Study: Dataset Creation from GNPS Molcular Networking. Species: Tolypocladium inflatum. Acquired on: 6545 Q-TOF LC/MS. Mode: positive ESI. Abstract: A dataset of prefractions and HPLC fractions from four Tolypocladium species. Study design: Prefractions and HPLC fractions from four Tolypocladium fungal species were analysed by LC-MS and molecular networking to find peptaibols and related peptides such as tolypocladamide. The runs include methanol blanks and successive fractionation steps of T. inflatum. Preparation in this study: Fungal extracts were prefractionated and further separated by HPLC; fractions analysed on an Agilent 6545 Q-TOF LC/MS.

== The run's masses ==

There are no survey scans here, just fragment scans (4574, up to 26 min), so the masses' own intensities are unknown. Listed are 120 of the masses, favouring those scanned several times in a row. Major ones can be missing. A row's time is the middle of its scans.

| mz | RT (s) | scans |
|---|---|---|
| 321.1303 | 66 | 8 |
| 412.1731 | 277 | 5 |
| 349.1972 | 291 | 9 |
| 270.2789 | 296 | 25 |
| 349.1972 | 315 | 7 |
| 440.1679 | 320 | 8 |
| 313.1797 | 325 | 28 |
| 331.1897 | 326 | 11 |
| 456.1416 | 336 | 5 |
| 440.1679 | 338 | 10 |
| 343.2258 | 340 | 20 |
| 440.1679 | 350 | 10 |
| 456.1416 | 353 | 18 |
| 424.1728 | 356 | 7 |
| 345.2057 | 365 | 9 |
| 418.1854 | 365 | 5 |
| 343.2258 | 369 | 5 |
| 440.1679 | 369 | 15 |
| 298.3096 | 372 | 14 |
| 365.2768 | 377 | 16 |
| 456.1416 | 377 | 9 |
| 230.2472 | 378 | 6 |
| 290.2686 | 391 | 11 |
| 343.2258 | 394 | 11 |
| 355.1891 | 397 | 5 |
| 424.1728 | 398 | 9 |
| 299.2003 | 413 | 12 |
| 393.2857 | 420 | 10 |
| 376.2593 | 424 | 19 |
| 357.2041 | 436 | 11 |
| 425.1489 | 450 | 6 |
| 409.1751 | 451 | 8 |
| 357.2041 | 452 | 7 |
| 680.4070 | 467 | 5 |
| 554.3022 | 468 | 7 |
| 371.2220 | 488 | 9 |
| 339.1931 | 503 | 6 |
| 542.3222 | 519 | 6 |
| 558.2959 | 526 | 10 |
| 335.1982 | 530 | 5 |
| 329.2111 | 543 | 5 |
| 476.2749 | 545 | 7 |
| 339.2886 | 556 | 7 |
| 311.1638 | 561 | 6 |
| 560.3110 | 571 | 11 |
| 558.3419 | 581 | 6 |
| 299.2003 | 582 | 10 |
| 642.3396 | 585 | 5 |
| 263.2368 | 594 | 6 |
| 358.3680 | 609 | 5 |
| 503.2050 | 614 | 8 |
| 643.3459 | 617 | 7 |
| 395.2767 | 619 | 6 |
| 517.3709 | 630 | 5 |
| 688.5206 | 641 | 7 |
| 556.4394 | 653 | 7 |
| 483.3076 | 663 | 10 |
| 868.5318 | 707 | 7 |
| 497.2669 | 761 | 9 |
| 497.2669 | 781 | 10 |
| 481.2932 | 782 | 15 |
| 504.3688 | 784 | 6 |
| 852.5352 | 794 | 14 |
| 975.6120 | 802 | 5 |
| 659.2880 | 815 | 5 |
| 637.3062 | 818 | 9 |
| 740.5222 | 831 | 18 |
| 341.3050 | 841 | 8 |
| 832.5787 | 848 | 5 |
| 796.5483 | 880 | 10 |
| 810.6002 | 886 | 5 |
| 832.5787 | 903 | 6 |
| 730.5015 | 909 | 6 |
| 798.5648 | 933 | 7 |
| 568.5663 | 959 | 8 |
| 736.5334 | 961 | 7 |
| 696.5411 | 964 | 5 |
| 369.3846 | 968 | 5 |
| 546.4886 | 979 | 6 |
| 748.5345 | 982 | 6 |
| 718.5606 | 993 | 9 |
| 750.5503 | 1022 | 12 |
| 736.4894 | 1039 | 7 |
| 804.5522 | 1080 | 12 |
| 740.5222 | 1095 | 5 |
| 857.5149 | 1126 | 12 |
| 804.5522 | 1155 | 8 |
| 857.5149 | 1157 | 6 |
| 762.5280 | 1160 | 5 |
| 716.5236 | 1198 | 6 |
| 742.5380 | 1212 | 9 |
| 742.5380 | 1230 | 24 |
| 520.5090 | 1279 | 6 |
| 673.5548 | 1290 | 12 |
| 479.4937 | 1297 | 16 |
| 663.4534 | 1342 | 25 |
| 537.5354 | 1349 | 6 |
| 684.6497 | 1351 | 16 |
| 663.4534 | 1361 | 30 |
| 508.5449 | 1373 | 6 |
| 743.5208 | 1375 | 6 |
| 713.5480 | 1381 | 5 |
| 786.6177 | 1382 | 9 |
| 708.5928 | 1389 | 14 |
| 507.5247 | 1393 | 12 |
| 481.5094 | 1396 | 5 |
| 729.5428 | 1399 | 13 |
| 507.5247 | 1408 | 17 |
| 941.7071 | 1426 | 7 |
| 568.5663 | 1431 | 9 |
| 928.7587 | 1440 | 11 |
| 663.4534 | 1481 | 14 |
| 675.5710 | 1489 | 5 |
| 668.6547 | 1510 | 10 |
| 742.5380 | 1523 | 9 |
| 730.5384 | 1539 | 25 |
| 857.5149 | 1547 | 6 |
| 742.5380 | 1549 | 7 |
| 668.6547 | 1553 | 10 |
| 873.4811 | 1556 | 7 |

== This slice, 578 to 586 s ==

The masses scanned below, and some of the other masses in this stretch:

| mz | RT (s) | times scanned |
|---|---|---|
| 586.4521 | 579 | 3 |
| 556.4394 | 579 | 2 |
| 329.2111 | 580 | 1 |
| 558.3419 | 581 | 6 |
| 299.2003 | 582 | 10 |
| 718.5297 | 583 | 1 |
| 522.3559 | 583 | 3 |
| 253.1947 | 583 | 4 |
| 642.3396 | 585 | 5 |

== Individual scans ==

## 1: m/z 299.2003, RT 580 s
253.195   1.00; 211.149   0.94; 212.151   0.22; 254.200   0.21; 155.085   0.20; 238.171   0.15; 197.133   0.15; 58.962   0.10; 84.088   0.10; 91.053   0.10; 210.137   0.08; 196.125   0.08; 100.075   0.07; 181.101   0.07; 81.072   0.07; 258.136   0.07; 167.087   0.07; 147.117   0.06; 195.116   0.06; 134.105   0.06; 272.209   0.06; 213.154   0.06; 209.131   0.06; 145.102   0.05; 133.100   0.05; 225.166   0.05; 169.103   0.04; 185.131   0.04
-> Composition C20H27O2+; not identified further.
Annotated peaks:
  253.195 C19H25+
  238.171 C18H22+•
  211.149 C16H19+
  197.133 C15H17+
  181.101 C14H13+
  155.085 C12H11+
  147.117 C11H15+
  145.102 C11H13+
  133.100 C10H13+

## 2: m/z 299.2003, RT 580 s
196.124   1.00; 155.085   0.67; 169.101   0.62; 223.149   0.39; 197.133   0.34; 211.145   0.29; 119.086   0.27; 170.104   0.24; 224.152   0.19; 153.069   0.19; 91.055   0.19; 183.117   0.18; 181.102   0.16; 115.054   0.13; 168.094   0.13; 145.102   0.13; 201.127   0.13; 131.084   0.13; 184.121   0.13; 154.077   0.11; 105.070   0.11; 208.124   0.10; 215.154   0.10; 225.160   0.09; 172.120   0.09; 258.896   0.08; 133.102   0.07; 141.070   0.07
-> Composition C20H27O2+; not identified further.
Annotated peaks:
  223.149 C17H19+
  208.124 C16H16+•
  201.127 C14H17O+
  197.133 C15H17+
  183.117 C14H15+
  181.102 C14H13+
  169.101 C13H13+
  168.094 C13H12+•
  154.077 C12H10+•
  145.102 C11H13+
  141.070 C11H9+
  119.086 C9H11+
  115.054 C9H7+
  105.070 C8H9+
  91.055 C7H7+

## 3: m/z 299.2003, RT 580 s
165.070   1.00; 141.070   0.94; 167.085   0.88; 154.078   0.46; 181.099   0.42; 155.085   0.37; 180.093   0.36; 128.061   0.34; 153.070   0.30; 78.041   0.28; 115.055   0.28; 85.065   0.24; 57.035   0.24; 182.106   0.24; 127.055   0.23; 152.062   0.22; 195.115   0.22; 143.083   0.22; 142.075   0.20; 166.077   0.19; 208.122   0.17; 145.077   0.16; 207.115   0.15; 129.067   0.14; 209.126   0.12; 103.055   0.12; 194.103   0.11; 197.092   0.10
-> Composition C20H27O2+; not identified further.
Annotated peaks:
  180.093 C14H12+•
  167.085 C13H11+
  166.077 C13H10+•
  155.085 C12H11+
  154.078 C12H10+•
  153.070 C12H9+
  152.062 C12H8+•
  141.070 C11H9+
  127.055 C10H7+
  115.055 C9H7+
  103.055 C8H7+
  85.065 C5H9O+

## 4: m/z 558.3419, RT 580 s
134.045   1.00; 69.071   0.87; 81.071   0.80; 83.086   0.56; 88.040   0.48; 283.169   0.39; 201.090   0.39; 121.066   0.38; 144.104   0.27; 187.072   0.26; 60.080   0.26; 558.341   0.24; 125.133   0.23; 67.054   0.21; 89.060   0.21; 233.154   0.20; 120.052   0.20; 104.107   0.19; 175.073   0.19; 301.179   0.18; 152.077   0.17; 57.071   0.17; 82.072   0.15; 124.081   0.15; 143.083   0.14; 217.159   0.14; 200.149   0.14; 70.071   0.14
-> Fragments with one fitting formula: 104.107 C5H14NO+, 89.060 C4H9O2+, 88.040 C3H6NO2+, 83.086 C6H11+.

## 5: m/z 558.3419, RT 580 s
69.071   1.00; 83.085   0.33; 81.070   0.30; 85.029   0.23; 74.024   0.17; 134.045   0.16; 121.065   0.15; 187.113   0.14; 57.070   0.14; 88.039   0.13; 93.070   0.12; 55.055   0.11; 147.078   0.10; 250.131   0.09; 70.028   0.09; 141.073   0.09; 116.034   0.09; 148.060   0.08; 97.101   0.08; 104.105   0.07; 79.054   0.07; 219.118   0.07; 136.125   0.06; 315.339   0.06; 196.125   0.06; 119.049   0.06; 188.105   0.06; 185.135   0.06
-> Fragments with one fitting formula: 121.065 C8H9O+, 116.034 C4H6NO3+, 93.070 C7H9+, 88.039 C3H6NO2+, 85.029 C4H5O2+, 83.085 C6H11+, 81.070 C6H9+, 79.054 C6H7+, 70.028 C3H4NO+, 57.070 C4H9+, 55.055 C4H7+.

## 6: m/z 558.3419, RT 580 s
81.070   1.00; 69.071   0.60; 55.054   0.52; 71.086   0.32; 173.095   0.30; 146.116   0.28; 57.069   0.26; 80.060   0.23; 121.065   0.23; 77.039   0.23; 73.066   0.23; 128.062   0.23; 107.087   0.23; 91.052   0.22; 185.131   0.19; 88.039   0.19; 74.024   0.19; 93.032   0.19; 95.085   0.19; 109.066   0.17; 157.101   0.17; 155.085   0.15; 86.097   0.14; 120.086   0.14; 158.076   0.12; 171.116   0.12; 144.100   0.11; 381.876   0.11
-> Fragments with one fitting formula: 157.101 C12H13+, 121.065 C8H9O+, 88.039 C3H6NO2+, 86.097 C5H12N+, 81.070 C6H9+, 74.024 C2H4NO2+, 55.054 C4H7+.

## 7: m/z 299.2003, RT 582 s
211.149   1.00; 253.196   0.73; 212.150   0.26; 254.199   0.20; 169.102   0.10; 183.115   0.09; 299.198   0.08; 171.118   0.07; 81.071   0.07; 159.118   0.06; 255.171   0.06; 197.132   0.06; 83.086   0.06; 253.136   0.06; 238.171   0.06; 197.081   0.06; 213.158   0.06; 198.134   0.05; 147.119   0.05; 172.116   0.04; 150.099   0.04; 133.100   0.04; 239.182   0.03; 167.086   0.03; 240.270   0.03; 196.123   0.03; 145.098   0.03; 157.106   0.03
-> Composition C20H27O2+; not identified further. A better scan would help confirm this.
Annotated peaks:
  299.198 precursor
  253.196 C19H25+
  211.149 C16H19+
  197.132 C15H17+
  171.118 C13H15+
  159.118 C12H15+
  83.086 C6H11+

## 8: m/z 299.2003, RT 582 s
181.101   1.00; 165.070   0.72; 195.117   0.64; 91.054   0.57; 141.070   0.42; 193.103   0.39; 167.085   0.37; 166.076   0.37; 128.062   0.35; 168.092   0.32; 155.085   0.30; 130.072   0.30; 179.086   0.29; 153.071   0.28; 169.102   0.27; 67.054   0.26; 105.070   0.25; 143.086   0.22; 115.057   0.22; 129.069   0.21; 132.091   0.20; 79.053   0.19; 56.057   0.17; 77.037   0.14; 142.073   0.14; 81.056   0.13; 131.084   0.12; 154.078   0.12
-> Composition C20H27O2+; not identified further.
Annotated peaks:
  195.117 C15H15+
  181.101 C14H13+
  169.102 C13H13+
  167.085 C13H11+
  155.085 C12H11+
  154.078 C12H10+•
  153.071 C12H9+
  143.086 C11H11+
  141.070 C11H9+
  128.062 C10H8+•
  105.070 C8H9+
  91.054 C7H7+
  67.054 C5H7+

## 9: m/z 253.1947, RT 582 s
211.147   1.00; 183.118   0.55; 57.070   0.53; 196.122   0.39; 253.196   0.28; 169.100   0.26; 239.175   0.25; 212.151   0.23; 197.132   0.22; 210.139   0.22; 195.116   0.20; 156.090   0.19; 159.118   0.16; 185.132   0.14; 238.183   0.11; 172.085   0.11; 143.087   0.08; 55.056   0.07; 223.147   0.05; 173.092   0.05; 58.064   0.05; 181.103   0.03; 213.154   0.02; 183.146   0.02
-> Composition C19H25+; not identified further. May be an in-source fragment.

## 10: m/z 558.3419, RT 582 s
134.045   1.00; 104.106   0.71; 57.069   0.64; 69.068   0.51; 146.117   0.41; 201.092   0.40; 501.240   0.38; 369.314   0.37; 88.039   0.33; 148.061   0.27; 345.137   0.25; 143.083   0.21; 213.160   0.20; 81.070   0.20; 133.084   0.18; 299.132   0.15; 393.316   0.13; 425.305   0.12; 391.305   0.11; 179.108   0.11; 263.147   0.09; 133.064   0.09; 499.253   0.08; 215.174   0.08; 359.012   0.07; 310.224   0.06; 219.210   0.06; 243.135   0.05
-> Fragments with one fitting formula: 146.117 C7H16NO2+, 88.039 C3H6NO2+, 81.070 C6H9+, 57.069 C4H9+.

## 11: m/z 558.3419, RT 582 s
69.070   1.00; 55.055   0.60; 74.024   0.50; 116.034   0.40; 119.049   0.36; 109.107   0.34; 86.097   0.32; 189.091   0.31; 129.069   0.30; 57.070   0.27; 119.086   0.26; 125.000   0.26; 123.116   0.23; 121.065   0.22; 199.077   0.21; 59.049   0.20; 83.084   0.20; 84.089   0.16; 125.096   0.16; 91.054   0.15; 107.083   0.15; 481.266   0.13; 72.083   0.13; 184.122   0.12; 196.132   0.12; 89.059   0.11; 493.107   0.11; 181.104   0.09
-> Fragments with one fitting formula: 125.096 C8H13O+, 121.065 C8H9O+, 116.034 C4H6NO3+, 89.059 C4H9O2+, 74.024 C2H4NO2+, 69.070 C5H9+, 59.049 C3H7O+, 57.070 C4H9+.

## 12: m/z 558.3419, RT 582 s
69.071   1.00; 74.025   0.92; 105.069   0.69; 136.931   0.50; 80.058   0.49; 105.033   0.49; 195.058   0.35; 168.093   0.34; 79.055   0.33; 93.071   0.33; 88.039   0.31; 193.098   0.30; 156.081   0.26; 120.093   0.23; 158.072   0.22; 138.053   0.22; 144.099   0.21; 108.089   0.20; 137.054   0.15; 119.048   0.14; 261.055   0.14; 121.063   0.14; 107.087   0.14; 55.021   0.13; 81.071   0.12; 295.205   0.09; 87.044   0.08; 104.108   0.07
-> Fragments with one fitting formula: 156.081 C11H10N+, 87.044 C4H7O2+.

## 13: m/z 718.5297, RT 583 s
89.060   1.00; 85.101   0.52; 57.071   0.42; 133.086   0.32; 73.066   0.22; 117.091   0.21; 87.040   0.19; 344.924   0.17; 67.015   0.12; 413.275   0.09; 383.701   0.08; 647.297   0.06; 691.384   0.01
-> Likely formula C35H72O13 ([M+NH4]+, ion C35H76NO13+). Class: Organooxygen compounds.
Ranked candidates for C35H72O13 [M+NH4]+:
  CCCCCCCCCCCOCCOCCOCCOCCOCCOCCOCCOCCOCCOCCOCCOCCO 0.48
  none of these 0.52
Annotated peaks:
  413.275 C19H41O9+
  133.086 C6H13O3+
  117.091 C6H13O2+
  89.060 C4H9O2+
  85.101 C6H13+
  73.066 C4H9O+
  57.071 C4H9+

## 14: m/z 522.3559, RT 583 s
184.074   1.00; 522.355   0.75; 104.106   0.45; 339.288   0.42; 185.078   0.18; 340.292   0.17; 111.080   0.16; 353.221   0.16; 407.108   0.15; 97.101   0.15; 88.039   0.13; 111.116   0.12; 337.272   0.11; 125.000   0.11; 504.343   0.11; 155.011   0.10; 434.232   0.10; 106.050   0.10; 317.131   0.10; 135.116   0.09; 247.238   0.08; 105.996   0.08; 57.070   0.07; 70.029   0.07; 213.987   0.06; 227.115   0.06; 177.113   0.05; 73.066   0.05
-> Fragments are those of a lysophosphatidylcholine. Mass fits LPC 18:1, C26H52NO7P, as [M+H]+.
Annotated peaks:
  522.355 precursor
  184.074 C5H15NO4P+
  155.011 C3H8O5P+
  135.116 C10H15+
  125.000 C2H6O4P+
  111.116 C8H15+
  111.080 C7H11O+
  106.050 C3H8NO3+
  104.106 C5H14NO+
  97.101 C7H13+
  88.039 C3H6NO2+
  73.066 C4H9O+
  70.029 C3H4NO+
  57.070 C4H9+

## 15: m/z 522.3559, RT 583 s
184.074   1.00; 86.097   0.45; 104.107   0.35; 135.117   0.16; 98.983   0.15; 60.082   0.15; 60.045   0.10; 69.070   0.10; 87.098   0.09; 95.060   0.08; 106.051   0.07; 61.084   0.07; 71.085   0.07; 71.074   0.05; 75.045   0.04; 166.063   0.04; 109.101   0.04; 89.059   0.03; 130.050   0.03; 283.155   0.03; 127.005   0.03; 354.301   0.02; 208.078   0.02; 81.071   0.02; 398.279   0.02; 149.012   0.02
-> Lipid: LPC 18:1 (C26H52NO7P, [M+H]+).
Annotated peaks:
  184.074 C5H15NO4P+
  166.063 C5H13NO3P+
  135.117 C10H15+
  106.051 C3H8NO3+
  104.107 C5H14NO+
  86.097 C5H12N+
  75.045 C3H7O2+
  71.085 C5H11+
  69.070 C5H9+
  60.082 C3H10N+
  60.045 C2H6NO+

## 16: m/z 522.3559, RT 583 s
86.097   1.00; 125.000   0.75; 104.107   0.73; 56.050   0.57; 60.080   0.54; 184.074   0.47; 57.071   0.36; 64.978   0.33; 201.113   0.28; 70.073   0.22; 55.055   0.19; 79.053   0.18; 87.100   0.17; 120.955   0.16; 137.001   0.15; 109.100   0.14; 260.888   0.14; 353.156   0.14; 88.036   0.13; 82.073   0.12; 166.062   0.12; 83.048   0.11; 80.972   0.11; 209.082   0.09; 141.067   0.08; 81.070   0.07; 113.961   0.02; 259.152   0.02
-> Fragments are those of a lysophosphatidylcholine. Mass fits LPC 18:1, C26H52NO7P, as [M+H]+.
Annotated peaks:
  201.113 C10H17O4+
  184.074 C5H15NO4P+
  166.062 C5H13NO3P+
  141.067 C4H14O3P+
  125.000 C2H6O4P+
  104.107 C5H14NO+
  86.097 C5H12N+
  83.048 C5H7O+
  81.070 C6H9+
  79.053 C6H7+
  60.080 C3H10N+
  56.050 C3H6N+

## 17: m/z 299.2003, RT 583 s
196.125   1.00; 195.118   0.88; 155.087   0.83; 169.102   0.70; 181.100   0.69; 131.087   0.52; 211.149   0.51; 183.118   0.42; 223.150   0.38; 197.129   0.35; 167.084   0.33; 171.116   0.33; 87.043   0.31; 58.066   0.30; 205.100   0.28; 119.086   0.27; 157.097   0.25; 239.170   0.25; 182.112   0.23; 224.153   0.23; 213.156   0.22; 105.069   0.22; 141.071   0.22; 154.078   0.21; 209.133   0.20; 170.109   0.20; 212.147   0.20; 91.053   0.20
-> Composition C20H27O2+; not identified further. A better scan would help confirm this.

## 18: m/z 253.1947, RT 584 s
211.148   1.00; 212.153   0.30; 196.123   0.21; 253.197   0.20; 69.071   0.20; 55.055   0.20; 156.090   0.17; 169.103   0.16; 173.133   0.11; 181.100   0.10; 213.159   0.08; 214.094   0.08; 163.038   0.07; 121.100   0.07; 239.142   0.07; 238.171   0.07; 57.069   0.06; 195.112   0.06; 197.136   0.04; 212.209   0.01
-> Composition C19H25+; not identified further. May be an in-source fragment.
Annotated peaks:
  253.197 precursor
  211.148 C16H19+
  173.133 C13H17+
  57.069 C4H9+
  55.055 C4H7+

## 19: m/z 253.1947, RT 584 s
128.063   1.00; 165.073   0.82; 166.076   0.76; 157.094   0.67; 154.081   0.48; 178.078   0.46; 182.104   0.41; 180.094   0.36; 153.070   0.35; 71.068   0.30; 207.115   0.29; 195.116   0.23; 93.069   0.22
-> Tentative composition C19H25+. A better scan would help confirm this. Some main peaks are unassigned, so the spectrum may be mixed.

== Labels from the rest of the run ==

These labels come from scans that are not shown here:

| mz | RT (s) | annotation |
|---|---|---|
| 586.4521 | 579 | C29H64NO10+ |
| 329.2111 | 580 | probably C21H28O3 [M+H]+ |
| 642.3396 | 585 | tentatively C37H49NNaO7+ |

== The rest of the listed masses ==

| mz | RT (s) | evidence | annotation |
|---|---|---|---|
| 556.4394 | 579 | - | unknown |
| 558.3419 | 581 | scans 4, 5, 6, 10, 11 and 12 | unknown |
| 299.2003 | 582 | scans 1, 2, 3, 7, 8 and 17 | C20H27O2+ |
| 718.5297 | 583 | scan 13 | probably C35H72O13 [M+NH4]+ |
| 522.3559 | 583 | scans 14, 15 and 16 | LPC 18:1, C26H52NO7P [M+H]+ |
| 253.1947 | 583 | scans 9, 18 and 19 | probably C19H25+ |